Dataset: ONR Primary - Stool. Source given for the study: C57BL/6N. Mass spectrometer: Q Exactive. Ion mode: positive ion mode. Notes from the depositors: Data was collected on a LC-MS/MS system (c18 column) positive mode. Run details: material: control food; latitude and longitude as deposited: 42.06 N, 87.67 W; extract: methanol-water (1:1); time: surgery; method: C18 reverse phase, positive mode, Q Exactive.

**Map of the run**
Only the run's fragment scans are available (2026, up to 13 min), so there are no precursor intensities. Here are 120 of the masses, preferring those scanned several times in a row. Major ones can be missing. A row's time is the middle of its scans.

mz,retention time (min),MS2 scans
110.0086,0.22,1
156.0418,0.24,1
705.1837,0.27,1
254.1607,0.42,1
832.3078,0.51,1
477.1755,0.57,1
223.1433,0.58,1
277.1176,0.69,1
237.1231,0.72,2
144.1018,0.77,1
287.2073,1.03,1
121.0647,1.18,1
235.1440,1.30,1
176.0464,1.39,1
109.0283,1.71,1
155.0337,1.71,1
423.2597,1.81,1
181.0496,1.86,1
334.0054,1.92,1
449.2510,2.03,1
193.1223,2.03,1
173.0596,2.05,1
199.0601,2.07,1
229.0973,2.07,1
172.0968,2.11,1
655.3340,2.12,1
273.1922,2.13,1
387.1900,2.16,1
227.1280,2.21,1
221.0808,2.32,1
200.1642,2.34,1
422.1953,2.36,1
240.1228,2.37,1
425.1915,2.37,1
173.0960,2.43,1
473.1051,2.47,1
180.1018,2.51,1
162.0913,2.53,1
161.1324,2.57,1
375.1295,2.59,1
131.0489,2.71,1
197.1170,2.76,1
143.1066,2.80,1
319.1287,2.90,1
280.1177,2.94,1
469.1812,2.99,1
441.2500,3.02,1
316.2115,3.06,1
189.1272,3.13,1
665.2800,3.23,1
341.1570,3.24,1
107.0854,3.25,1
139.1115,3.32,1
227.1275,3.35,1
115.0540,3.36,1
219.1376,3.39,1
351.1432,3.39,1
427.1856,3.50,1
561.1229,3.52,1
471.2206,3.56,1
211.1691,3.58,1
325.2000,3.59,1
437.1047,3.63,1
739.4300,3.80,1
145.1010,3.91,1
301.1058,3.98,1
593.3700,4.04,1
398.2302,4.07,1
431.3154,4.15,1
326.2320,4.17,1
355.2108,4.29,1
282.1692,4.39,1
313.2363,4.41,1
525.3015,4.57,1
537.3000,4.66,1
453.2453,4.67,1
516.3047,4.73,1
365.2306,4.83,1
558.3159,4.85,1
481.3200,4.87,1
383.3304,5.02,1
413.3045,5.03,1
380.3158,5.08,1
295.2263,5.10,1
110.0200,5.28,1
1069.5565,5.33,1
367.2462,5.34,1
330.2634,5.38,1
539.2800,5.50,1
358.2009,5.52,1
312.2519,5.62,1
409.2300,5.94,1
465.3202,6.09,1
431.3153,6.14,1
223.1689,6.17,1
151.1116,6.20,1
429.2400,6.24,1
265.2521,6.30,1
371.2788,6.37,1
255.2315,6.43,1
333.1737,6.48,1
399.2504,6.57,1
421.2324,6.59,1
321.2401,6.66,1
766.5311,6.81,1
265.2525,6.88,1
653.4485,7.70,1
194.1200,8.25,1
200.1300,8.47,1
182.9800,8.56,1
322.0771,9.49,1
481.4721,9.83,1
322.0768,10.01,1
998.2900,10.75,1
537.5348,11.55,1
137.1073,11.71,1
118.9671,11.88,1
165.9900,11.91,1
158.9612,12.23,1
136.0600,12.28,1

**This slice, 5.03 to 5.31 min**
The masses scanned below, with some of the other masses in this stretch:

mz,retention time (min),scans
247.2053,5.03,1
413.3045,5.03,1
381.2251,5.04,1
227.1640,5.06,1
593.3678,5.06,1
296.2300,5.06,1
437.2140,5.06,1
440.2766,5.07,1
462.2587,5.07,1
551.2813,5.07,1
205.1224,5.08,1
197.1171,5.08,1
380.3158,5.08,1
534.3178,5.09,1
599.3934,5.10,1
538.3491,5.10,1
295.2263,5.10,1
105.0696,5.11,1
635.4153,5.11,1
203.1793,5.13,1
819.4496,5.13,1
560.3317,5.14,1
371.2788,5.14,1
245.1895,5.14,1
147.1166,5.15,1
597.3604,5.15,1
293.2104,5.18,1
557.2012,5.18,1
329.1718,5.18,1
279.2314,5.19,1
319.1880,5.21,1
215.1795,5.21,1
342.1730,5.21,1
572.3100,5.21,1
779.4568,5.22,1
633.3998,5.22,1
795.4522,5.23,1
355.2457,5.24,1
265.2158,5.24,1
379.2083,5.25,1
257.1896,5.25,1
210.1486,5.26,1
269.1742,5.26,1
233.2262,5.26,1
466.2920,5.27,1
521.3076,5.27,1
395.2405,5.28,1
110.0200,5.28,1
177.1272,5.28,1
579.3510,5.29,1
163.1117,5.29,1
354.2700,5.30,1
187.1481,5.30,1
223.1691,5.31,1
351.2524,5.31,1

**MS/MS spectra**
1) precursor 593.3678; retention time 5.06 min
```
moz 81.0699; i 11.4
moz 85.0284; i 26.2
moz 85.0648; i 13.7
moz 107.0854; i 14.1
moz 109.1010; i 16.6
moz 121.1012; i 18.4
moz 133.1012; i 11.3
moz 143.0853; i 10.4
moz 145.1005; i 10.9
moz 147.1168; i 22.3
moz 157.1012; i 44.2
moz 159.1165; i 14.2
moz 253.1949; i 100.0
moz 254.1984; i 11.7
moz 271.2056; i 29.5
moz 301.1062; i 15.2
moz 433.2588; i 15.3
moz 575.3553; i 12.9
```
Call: Ion formula C33H53O9+; adduct and structure open. Class: Steroids and steroid derivatives.
Peak formulas, by exact mass: m/z 575.3553 C33H51O8+ (H2O lost); m/z 433.2588 C25H37O6+; m/z 301.1062 C17H17O5+; m/z 271.2056 C19H27O+; m/z 253.1949 C19H25+; m/z 159.1165 C12H15+; m/z 157.1012 C12H13+; m/z 147.1168 C11H15+; m/z 145.1005 C11H13+; m/z 143.0853 C11H11+; m/z 133.1012 C10H13+; m/z 121.1012 C9H13+; m/z 109.1010 C8H13+; m/z 107.0854 C8H11+; m/z 85.0648 C5H9O+; m/z 85.0284 C4H5O2+; m/z 81.0699 C6H9+

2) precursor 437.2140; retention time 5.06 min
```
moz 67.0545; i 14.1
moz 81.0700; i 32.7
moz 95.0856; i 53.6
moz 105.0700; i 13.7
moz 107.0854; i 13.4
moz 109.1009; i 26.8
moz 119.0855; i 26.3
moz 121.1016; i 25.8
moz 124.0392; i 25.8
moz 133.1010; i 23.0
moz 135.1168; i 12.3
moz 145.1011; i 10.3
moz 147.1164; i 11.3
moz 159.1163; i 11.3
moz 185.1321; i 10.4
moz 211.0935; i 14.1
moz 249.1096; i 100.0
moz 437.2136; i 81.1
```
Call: Ion C21H34NaO8+, likely [M+Na]+ of C21H34O8; structure open.
Peak formulas, by exact mass: m/z 437.2136 C21H34NaO8+ (precursor); m/z 249.1096 C12H18NaO4+; m/z 211.0935 C9H16NaO4+; m/z 185.1321 C14H17+; m/z 159.1163 C12H15+; m/z 147.1164 C11H15+; m/z 145.1011 C11H13+; m/z 135.1168 C10H15+; m/z 133.1010 C10H13+; m/z 121.1016 C9H13+; m/z 119.0855 C9H11+; m/z 109.1009 C8H13+; m/z 107.0854 C8H11+; m/z 105.0700 C8H9+; m/z 95.0856 C7H11+; m/z 81.0700 C6H9+; m/z 67.0545 C5H7+

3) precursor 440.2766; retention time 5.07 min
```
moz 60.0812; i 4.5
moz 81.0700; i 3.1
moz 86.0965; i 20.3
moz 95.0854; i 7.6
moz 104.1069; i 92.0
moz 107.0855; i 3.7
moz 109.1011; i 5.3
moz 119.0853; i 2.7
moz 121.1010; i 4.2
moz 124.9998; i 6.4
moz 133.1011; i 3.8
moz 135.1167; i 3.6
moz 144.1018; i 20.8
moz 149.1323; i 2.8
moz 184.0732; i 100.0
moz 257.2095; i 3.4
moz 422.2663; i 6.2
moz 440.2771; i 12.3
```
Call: [M+H]+ of LPC 12:0, C20H42NO7P (rule-based lipid annotation).
Peak formulas, by exact mass: m/z 440.2771 C20H43NO7P+ (precursor); m/z 422.2663 C20H41NO6P+ (H2O lost); m/z 184.0732 C5H15NO4P+; m/z 144.1018 C7H14NO2+; m/z 124.9998 C2H6O4P+; m/z 121.1010 C9H13+; m/z 109.1011 C8H13+; m/z 104.1069 C5H14NO+; m/z 95.0854 C7H11+; m/z 86.0965 C5H12N+; m/z 60.0812 C3H10N+

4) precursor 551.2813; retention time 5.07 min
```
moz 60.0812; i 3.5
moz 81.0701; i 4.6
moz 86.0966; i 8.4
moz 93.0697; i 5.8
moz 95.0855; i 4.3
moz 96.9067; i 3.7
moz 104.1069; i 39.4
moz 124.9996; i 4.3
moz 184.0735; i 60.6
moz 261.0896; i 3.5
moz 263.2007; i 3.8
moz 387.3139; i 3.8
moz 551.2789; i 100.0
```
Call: Fragments with one fitting formula: 104.1069 C5H14NO+, 95.0855 C7H11+, 93.0697 C7H9+, 86.0966 C5H12N+, 81.0701 C6H9+, 60.0812 C3H10N+. Commonly read as 104.1069 (choline), though other structures fit.

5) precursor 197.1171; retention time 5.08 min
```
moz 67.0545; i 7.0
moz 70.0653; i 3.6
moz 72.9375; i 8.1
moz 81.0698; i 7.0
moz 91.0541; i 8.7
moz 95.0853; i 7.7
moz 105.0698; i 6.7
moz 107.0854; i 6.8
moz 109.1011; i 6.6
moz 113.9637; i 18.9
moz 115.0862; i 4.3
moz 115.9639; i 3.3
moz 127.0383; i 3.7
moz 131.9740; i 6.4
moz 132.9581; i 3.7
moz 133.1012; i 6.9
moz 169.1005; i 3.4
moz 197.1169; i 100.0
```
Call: Losses from the precursor: CH2O2 + H2O to 133.1012. Fragments with one fitting formula: 133.1012 C10H13+, 109.1011 C8H13+, 107.0854 C8H11+, 105.0698 C8H9+, 95.0853 C7H11+, 91.0541 C7H7+, 81.0698 C6H9+, 67.0545 C5H7+. Commonly read as 91.0541 (benzyl or tropylium), though other structures fit.

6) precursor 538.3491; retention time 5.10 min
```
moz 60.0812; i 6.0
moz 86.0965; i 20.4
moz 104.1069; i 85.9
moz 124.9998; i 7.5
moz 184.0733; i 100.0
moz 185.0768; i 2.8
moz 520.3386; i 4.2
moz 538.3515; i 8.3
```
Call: Lipid LPC 18:1;O (C26H52NO8P, [M+H]+); chains and positions are not fixed.
Peak formulas, by exact mass: m/z 538.3515 C26H53NO8P+ (precursor); m/z 520.3386 C26H51NO7P+ (H2O lost); m/z 184.0733 C5H15NO4P+; m/z 124.9998 C2H6O4P+; m/z 104.1069 C5H14NO+; m/z 86.0965 C5H12N+; m/z 60.0812 C3H10N+

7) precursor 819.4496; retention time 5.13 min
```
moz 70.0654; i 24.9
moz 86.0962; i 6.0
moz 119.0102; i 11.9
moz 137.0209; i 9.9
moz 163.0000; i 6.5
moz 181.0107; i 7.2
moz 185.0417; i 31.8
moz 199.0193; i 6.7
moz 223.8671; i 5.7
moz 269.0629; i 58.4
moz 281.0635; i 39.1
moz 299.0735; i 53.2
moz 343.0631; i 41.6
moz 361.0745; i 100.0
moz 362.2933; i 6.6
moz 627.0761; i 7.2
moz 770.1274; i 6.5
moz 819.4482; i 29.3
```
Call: Fragments with one fitting formula: 86.0962 C5H12N+, 70.0654 C4H8N+. Commonly read as 70.0654 (proline immonium), though other structures fit.

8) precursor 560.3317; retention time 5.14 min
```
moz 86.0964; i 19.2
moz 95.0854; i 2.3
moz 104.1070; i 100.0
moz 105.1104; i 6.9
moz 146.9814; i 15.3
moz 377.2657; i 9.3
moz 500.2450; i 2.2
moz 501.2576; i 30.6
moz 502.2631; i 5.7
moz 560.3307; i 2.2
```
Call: Elutes with scan 6, and together they fit one molecule, C26H52NO8P, as [M+H]+ there and [M+Na]+ here. Likely the lipid LPC 18:1;O (C26H52NO8P, [M+Na]+).
Peak formulas, by exact mass: m/z 560.3307 C26H52NNaO8P+ (precursor); m/z 501.2576 C23H43NaO8P+ (C3H9N lost); m/z 377.2657 C21H38NaO4+; m/z 146.9814 C2H5NaO4P+; m/z 104.1070 C5H14NO+; m/z 86.0964 C5H12N+

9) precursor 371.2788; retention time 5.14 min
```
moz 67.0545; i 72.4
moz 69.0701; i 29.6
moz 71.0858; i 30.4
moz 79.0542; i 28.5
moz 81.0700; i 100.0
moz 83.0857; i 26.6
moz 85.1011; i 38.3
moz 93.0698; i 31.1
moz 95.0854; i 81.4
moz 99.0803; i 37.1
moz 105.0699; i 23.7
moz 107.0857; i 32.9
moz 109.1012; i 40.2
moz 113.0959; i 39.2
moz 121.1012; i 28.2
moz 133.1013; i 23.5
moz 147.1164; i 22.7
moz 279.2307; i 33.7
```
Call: Ion C21H39O5+, likely [M+H]+ of C21H38O5; structure open.
Peak formulas, by exact mass: m/z 279.2307 C18H31O2+ (C3H8O3 lost); m/z 147.1164 C11H15+; m/z 133.1013 C10H13+; m/z 121.1012 C9H13+; m/z 113.0959 C7H13O+; m/z 109.1012 C8H13+; m/z 107.0857 C8H11+; m/z 105.0699 C8H9+; m/z 99.0803 C6H11O+; m/z 95.0854 C7H11+; m/z 93.0698 C7H9+; m/z 85.1011 C6H13+; m/z 83.0857 C6H11+; m/z 81.0700 C6H9+; m/z 79.0542 C6H7+; m/z 71.0858 C5H11+; m/z 69.0701 C5H9+; m/z 67.0545 C5H7+

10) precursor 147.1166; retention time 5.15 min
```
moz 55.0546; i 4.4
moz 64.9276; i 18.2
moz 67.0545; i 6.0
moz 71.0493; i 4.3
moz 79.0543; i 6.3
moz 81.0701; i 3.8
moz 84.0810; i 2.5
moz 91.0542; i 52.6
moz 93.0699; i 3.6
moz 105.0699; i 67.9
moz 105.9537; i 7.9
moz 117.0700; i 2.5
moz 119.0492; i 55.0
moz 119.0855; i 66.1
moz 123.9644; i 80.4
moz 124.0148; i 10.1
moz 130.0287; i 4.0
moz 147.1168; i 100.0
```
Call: Best ion formula, uncertain: C11H15+.
Peak formulas, by exact mass: m/z 147.1168 C11H15+ (precursor); m/z 119.0855 C9H11+ (C2H4 lost); m/z 105.0699 C8H9+ (C3H6 lost); m/z 93.0699 C7H9+ (C4H6 lost); m/z 91.0542 C7H7+ (C4H8 lost); m/z 81.0701 C6H9+ (C5H6 lost); m/z 79.0543 C6H7+ (C5H8 lost); m/z 67.0545 C5H7+ (C6H8 lost); m/z 55.0546 C4H7+ (C7H8 lost)

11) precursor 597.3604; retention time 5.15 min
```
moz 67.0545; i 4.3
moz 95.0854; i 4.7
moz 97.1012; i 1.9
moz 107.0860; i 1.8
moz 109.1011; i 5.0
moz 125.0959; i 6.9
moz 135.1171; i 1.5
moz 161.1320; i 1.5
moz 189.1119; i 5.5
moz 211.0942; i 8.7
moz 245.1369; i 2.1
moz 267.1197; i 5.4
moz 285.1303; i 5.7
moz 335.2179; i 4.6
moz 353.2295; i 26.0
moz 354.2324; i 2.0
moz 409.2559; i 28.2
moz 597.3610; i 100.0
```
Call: Ion C30H54NaO10+, likely [M+Na]+ of C30H54O10; structure open.
Peak formulas, by exact mass: m/z 597.3610 C30H54NaO10+ (precursor); m/z 409.2559 C21H38NaO6+; m/z 353.2295 C18H34NaO5+; m/z 335.2179 C18H32NaO4+; m/z 285.1303 C12H22NaO6+; m/z 267.1197 C12H20NaO5+; m/z 211.0942 C9H16NaO4+; m/z 189.1119 C9H17O4+; m/z 161.1320 C12H17+; m/z 135.1171 C10H15+; m/z 125.0959 C8H13O+; m/z 109.1011 C8H13+; m/z 107.0860 C8H11+; m/z 97.1012 C7H13+; m/z 95.0854 C7H11+; m/z 67.0545 C5H7+

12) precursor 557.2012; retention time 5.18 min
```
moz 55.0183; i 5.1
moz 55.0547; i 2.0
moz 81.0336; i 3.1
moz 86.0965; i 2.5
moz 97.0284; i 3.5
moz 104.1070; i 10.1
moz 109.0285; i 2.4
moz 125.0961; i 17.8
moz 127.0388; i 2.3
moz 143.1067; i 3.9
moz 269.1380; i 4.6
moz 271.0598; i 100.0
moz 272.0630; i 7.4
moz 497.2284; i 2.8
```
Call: Fragments with one fitting formula: 125.0961 C8H13O+, 104.1070 C5H14NO+, 55.0183 C3H3O+.

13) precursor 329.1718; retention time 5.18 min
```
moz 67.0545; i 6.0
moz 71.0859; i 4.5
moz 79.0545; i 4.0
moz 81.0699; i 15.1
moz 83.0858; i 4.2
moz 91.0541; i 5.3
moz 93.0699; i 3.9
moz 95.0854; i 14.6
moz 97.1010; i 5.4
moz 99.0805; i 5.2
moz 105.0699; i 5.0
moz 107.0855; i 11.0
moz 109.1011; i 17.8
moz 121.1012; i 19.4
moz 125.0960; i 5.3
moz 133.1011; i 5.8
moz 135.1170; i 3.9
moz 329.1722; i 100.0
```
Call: Best ion formula, uncertain: C18H26NaO4+.
Peak formulas, by exact mass: m/z 329.1722 C18H26NaO4+ (precursor); m/z 135.1170 C10H15+; m/z 133.1011 C10H13+; m/z 125.0960 C8H13O+; m/z 121.1012 C9H13+; m/z 109.1011 C8H13+; m/z 107.0855 C8H11+; m/z 105.0699 C8H9+; m/z 99.0805 C6H11O+; m/z 97.1010 C7H13+; m/z 95.0854 C7H11+; m/z 93.0699 C7H9+; m/z 91.0541 C7H7+; m/z 83.0858 C6H11+; m/z 81.0699 C6H9+; m/z 79.0545 C6H7+; m/z 71.0859 C5H11+; m/z 67.0545 C5H7+

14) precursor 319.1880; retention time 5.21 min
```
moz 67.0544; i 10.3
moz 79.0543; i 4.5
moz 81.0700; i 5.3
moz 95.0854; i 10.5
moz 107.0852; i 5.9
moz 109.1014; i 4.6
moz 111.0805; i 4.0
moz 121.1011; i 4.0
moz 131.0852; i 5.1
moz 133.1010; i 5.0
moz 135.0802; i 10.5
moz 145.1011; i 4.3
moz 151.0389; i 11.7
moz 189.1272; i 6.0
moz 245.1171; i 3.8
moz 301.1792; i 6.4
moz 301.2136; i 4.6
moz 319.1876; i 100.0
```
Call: Fragments with one fitting formula: 135.0802 C9H11O+, 133.1010 C10H13+, 121.1011 C9H13+, 111.0805 C7H11O+, 109.1014 C8H13+, 107.0852 C8H11+, 95.0854 C7H11+, 81.0700 C6H9+, 79.0543 C6H7+, 67.0544 C5H7+.

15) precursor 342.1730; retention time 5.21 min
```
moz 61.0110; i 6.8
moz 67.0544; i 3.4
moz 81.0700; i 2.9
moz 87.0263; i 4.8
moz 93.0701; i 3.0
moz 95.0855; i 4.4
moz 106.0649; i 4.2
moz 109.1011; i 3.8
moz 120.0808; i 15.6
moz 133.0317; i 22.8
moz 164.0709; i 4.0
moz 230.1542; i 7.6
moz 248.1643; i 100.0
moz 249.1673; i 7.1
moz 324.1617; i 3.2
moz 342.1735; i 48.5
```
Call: Best ion formula, uncertain: C17H28NO4S+.
Peak formulas, by exact mass: m/z 342.1735 C17H28NO4S+ (precursor); m/z 248.1643 C15H22NO2+ (C2H6O2S lost); m/z 230.1542 C15H20NO+; m/z 164.0709 C9H10NO2+; m/z 133.0317 C5H9O2S+; m/z 120.0808 C8H10N+; m/z 106.0649 C7H8N+; m/z 95.0855 C7H11+; m/z 87.0263 C4H7S+; m/z 61.0110 C2H5S+

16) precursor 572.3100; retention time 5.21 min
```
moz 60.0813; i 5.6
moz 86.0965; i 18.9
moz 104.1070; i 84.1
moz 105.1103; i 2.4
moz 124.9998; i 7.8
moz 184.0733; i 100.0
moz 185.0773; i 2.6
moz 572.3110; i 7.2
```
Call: Fragments with one fitting formula: 104.1070 C5H14NO+, 86.0965 C5H12N+, 60.0813 C3H10N+. Commonly read as 104.1070 (choline), though other structures fit.

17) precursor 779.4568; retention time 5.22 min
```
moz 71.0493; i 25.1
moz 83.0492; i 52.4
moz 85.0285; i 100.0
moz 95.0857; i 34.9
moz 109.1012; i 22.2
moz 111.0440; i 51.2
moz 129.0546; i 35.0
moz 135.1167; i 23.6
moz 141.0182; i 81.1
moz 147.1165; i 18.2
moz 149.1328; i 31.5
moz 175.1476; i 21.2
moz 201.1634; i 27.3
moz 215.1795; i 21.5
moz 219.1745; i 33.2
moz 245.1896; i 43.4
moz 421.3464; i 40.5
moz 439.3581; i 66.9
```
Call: Best ion formula, uncertain: C42H67O13+.
Peak formulas, by exact mass: m/z 439.3581 C30H47O2+; m/z 421.3464 C30H45O+; m/z 245.1896 C17H25O+; m/z 219.1745 C15H23O+; m/z 215.1795 C16H23+; m/z 201.1634 C15H21+; m/z 175.1476 C13H19+; m/z 149.1328 C11H17+; m/z 147.1165 C11H15+; m/z 141.0182 C6H5O4+; m/z 135.1167 C10H15+; m/z 129.0546 C6H9O3+; m/z 111.0440 C6H7O2+; m/z 109.1012 C8H13+; m/z 95.0857 C7H11+; m/z 85.0285 C4H5O2+; m/z 83.0492 C5H7O+; m/z 71.0493 C4H7O+

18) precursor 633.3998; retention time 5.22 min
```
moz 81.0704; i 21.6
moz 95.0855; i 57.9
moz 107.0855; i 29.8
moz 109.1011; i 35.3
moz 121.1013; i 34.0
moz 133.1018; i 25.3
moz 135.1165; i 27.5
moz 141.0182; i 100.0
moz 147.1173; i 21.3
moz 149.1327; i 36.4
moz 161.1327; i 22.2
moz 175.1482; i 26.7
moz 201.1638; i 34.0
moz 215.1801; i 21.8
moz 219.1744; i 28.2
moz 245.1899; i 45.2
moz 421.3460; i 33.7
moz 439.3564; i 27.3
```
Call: Ion formula C36H57O9+; adduct and structure open.
Peak formulas, by exact mass: m/z 439.3564 C30H47O2+; m/z 421.3460 C30H45O+; m/z 245.1899 C17H25O+; m/z 219.1744 C15H23O+; m/z 215.1801 C16H23+; m/z 201.1638 C15H21+; m/z 175.1482 C13H19+; m/z 161.1327 C12H17+; m/z 149.1327 C11H17+; m/z 147.1173 C11H15+; m/z 141.0182 C6H5O4+; m/z 135.1165 C10H15+; m/z 133.1018 C10H13+; m/z 121.1013 C9H13+; m/z 109.1011 C8H13+; m/z 107.0855 C8H11+; m/z 95.0855 C7H11+; m/z 81.0704 C6H9+

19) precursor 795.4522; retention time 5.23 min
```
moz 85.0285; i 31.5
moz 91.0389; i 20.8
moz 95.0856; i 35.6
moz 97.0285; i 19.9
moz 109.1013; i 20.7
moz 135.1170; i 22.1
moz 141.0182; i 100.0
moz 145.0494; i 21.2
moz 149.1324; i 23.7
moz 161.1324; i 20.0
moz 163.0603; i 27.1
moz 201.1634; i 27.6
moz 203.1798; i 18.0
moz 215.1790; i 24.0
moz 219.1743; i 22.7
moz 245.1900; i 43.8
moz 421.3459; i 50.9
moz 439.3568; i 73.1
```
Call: Ion C42H67O14+, likely [M+H]+ of C42H66O14; structure open. Class: Prenol lipids.
Peak formulas, by exact mass: m/z 439.3568 C30H47O2+; m/z 421.3459 C30H45O+; m/z 245.1900 C17H25O+; m/z 219.1743 C15H23O+; m/z 215.1790 C16H23+; m/z 203.1798 C15H23+; m/z 201.1634 C15H21+; m/z 163.0603 C6H11O5+; m/z 161.1324 C12H17+; m/z 149.1324 C11H17+; m/z 145.0494 C6H9O4+; m/z 141.0182 C6H5O4+; m/z 135.1170 C10H15+; m/z 109.1013 C8H13+; m/z 97.0285 C5H5O2+; m/z 95.0856 C7H11+; m/z 91.0389 C3H7O3+; m/z 85.0285 C4H5O2+
Structure candidates for C42H66O14 [M+H]+, most likely first: CC1(C)CC(=O)C2(C)CCC3(C)C(=CCC4C5(C)CCC(OC6OC(C(=O)O)C(O)C(O)C6OC6OC(CO)C(O)C(O)C6O)C(C)(CO)C5CCC43C)C2C1, p=14%; not listed, p=86%

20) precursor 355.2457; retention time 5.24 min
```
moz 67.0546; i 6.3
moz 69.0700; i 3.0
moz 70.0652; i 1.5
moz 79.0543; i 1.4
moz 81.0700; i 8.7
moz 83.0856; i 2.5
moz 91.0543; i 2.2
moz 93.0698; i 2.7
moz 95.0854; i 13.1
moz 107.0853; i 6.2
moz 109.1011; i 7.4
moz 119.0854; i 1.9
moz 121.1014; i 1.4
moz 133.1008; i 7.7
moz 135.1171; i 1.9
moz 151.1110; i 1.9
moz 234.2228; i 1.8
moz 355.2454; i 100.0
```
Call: Fragments with one fitting formula: 135.1171 C10H15+, 133.1008 C10H13+, 121.1014 C9H13+, 119.0854 C9H11+, 109.1011 C8H13+, 107.0853 C8H11+, 95.0854 C7H11+, 93.0698 C7H9+, 91.0543 C7H7+, 83.0856 C6H11+, 81.0700 C6H9+, 79.0543 C6H7+, 70.0652 C4H8N+, 69.0700 C5H9+, 67.0546 C5H7+. Commonly read as 91.0543 (benzyl or tropylium), though other structures fit.

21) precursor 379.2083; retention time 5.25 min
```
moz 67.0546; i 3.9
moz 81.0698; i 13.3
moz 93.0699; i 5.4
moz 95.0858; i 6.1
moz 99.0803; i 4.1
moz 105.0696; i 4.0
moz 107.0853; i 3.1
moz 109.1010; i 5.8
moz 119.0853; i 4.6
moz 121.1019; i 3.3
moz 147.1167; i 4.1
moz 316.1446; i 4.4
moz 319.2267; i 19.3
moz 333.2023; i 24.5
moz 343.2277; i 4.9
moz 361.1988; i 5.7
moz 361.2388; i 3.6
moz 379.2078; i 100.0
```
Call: Ion C19H32NaO6+, likely [M+Na]+ of C19H32O6; structure open.
Peak formulas, by exact mass: m/z 379.2078 C19H32NaO6+ (precursor); m/z 361.1988 C19H30NaO5+ (H2O lost); m/z 333.2023 C18H30NaO4+ (CH2O2 lost); m/z 147.1167 C11H15+; m/z 121.1019 C9H13+; m/z 119.0853 C9H11+; m/z 109.1010 C8H13+; m/z 107.0853 C8H11+; m/z 105.0696 C8H9+; m/z 99.0803 C6H11O+; m/z 95.0858 C7H11+; m/z 93.0699 C7H9+; m/z 81.0698 C6H9+; m/z 67.0546 C5H7+

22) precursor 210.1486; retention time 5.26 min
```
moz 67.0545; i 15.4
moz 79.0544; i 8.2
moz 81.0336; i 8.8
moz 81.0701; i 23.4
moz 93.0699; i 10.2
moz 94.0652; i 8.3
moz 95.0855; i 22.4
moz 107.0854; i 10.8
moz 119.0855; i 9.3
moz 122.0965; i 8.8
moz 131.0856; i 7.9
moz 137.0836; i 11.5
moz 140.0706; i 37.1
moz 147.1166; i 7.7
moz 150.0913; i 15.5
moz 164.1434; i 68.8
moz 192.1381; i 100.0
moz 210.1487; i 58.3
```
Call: Ion C12H20NO2+, likely [M+H]+ of C12H19NO2; structure open.
Peak formulas, by exact mass: m/z 210.1487 C12H20NO2+ (precursor); m/z 192.1381 C12H18NO+ (H2O lost); m/z 164.1434 C11H18N+ (CH2O2 lost); m/z 150.0913 C9H12NO+ (C3H8O lost); m/z 147.1166 C11H15+ (CH5NO2 lost); m/z 140.0706 C7H10NO2+ (C5H10 lost); m/z 137.0836 C8H11NO+•; m/z 131.0856 C10H11+; m/z 122.0965 C8H12N+ (C4H8O2 lost); m/z 119.0855 C9H11+ (C3H9NO2 lost); m/z 107.0854 C8H11+; m/z 95.0855 C7H11+; m/z 94.0652 C6H8N+; m/z 93.0699 C7H9+; m/z 81.0701 C6H9+; m/z 81.0336 C5H5O+; m/z 79.0544 C6H7+; m/z 67.0545 C5H7+

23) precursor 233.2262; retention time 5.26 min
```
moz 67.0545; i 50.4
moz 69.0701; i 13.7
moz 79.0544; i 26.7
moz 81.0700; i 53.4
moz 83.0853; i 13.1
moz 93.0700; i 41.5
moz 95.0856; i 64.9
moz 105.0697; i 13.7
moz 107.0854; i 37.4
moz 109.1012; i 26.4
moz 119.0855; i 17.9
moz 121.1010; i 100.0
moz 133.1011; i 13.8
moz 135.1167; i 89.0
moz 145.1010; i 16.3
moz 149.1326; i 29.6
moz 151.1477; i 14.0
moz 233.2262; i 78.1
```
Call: Ion formula C17H29+; adduct and structure open.
Peak formulas, by exact mass: m/z 233.2262 C17H29+ (precursor); m/z 151.1477 C11H19+ (C6H10 lost); m/z 149.1326 C11H17+ (C6H12 lost); m/z 135.1167 C10H15+ (C7H14 lost); m/z 133.1011 C10H13+; m/z 121.1010 C9H13+; m/z 119.0855 C9H11+; m/z 109.1012 C8H13+; m/z 107.0854 C8H11+; m/z 105.0697 C8H9+; m/z 95.0856 C7H11+; m/z 93.0700 C7H9+; m/z 83.0853 C6H11+; m/z 81.0700 C6H9+; m/z 79.0544 C6H7+; m/z 69.0701 C5H9+; m/z 67.0545 C5H7+

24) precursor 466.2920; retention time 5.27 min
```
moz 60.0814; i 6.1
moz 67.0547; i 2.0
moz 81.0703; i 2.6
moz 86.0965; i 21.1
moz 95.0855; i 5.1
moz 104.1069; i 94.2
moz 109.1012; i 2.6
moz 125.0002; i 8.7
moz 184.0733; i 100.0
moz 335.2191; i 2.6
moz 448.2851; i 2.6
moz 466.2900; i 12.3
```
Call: Level 3: LPC 14:1 | C22H44NO7P | [M+H]+.
Peak formulas, by exact mass: m/z 466.2900 C22H45NO7P+ (precursor); m/z 184.0733 C5H15NO4P+; m/z 125.0002 C2H6O4P+; m/z 104.1069 C5H14NO+; m/z 95.0855 C7H11+; m/z 86.0965 C5H12N+; m/z 60.0814 C3H10N+

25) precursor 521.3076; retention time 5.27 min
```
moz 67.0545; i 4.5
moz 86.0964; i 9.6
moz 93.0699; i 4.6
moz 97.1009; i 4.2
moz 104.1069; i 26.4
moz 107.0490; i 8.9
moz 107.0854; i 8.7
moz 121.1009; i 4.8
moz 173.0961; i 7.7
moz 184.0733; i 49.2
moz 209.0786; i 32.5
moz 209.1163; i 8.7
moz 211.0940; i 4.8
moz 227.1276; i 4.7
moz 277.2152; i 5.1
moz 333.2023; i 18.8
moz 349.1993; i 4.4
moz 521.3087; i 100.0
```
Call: Fragments with one fitting formula: 121.1009 C9H13+, 107.0854 C8H11+, 107.0490 C7H7O+, 104.1069 C5H14NO+, 97.1009 C7H13+, 93.0699 C7H9+, 86.0964 C5H12N+, 67.0545 C5H7+. Commonly read as 104.1069 (choline), though other structures fit.

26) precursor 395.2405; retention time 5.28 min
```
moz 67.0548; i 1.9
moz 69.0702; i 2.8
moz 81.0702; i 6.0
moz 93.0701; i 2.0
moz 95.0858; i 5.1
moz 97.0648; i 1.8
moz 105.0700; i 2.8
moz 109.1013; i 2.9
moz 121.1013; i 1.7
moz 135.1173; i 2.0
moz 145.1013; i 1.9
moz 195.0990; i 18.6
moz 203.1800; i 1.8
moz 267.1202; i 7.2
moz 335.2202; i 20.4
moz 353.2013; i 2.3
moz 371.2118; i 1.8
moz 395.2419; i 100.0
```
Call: Ion C20H36NaO6+, likely [M+Na]+ of C20H36O6; structure open.
Peak formulas, by exact mass: m/z 395.2419 C20H36NaO6+ (precursor); m/z 335.2202 C18H32NaO4+ (C2H4O2 lost); m/z 267.1202 C12H20NaO5+; m/z 203.1800 C15H23+; m/z 195.0990 C9H16NaO3+; m/z 145.1013 C11H13+; m/z 135.1173 C10H15+; m/z 121.1013 C9H13+; m/z 109.1013 C8H13+; m/z 105.0700 C8H9+; m/z 97.0648 C6H9O+; m/z 95.0858 C7H11+; m/z 93.0701 C7H9+; m/z 81.0702 C6H9+; m/z 69.0702 C5H9+; m/z 67.0548 C5H7+

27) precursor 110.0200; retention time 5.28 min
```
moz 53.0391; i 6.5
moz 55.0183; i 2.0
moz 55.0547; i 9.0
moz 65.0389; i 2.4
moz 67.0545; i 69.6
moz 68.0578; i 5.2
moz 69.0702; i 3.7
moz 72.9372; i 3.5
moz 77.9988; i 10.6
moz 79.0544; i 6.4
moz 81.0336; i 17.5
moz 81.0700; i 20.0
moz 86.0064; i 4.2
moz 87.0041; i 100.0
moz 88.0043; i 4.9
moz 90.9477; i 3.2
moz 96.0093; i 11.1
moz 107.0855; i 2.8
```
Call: Unknown.

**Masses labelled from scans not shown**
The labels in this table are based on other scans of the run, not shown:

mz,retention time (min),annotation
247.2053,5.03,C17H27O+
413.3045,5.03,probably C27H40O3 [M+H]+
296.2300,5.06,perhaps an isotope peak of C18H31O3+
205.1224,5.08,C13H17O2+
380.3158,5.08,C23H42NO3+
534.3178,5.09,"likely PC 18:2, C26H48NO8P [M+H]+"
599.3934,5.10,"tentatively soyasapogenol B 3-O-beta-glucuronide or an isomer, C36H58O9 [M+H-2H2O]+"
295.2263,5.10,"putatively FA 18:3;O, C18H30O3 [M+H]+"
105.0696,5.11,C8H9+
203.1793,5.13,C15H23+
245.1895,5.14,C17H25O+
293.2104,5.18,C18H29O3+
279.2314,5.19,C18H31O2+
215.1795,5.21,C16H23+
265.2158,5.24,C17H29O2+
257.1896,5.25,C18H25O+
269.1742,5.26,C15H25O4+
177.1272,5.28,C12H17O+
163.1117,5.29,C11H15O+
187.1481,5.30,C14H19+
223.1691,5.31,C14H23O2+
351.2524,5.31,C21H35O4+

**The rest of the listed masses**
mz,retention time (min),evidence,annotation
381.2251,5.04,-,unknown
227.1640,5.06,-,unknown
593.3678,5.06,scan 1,C33H53O9+
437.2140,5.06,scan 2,probably C21H34O8 [M+Na]+
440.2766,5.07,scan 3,"LPC 12:0, C20H42NO7P [M+H]+"
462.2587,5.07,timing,probably [M+Na]+ of the molecule that gives 440.2766 (LPC 12:0)
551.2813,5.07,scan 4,unknown
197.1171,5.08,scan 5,unknown
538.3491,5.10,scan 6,"LPC 18:1;O, C26H52NO8P [M+H]+"
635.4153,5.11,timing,probably [M+H]+ of the molecule that gives 599.3934 (tentatively soyasapogenol B 3-O-beta-glucuronide or an isomer)
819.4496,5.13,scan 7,unknown
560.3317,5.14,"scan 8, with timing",probably [M+Na]+ of the molecule that gives 538.3491 (LPC 18:1;O)
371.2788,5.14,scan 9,probably C21H38O5 [M+H]+
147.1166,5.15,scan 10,tentatively C11H15+
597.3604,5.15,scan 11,probably C30H54O10 [M+Na]+
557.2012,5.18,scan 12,unknown
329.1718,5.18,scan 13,tentatively C18H26NaO4+
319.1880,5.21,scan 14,unknown
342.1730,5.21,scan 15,tentatively C17H28NO4S+
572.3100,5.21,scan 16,unknown
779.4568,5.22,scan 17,tentatively C42H67O13+
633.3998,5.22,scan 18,C36H57O9+
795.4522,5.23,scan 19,probably C42H66O14 [M+H]+
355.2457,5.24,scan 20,unknown
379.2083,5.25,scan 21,probably C19H32O6 [M+Na]+
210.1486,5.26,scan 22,probably C12H19NO2 [M+H]+
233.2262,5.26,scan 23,C17H29+
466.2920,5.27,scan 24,"LPC 14:1, C22H44NO7P [M+H]+"
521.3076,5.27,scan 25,unknown
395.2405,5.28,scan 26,probably C20H36O6 [M+Na]+
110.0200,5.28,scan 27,unknown
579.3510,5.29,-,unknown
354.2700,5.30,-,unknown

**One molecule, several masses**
- At 5.07 min, 2 masses probably come from one molecule, LPC 12:0 (C20H42NO7P): 440.2766 [M+H]+ and 462.2587 [M+Na]+.
- At 5.10 min, 2 masses probably come from one molecule, tentatively soyasapogenol B 3-O-beta-glucuronide or an isomer (C36H58O9): 599.3934 [M+H-2H2O]+ and 635.4153 [M+H]+.
- At 5.10 min, 2 masses probably come from one molecule, LPC 18:1;O (C26H52NO8P): 538.3491 [M+H]+ and 560.3317 [M+Na]+.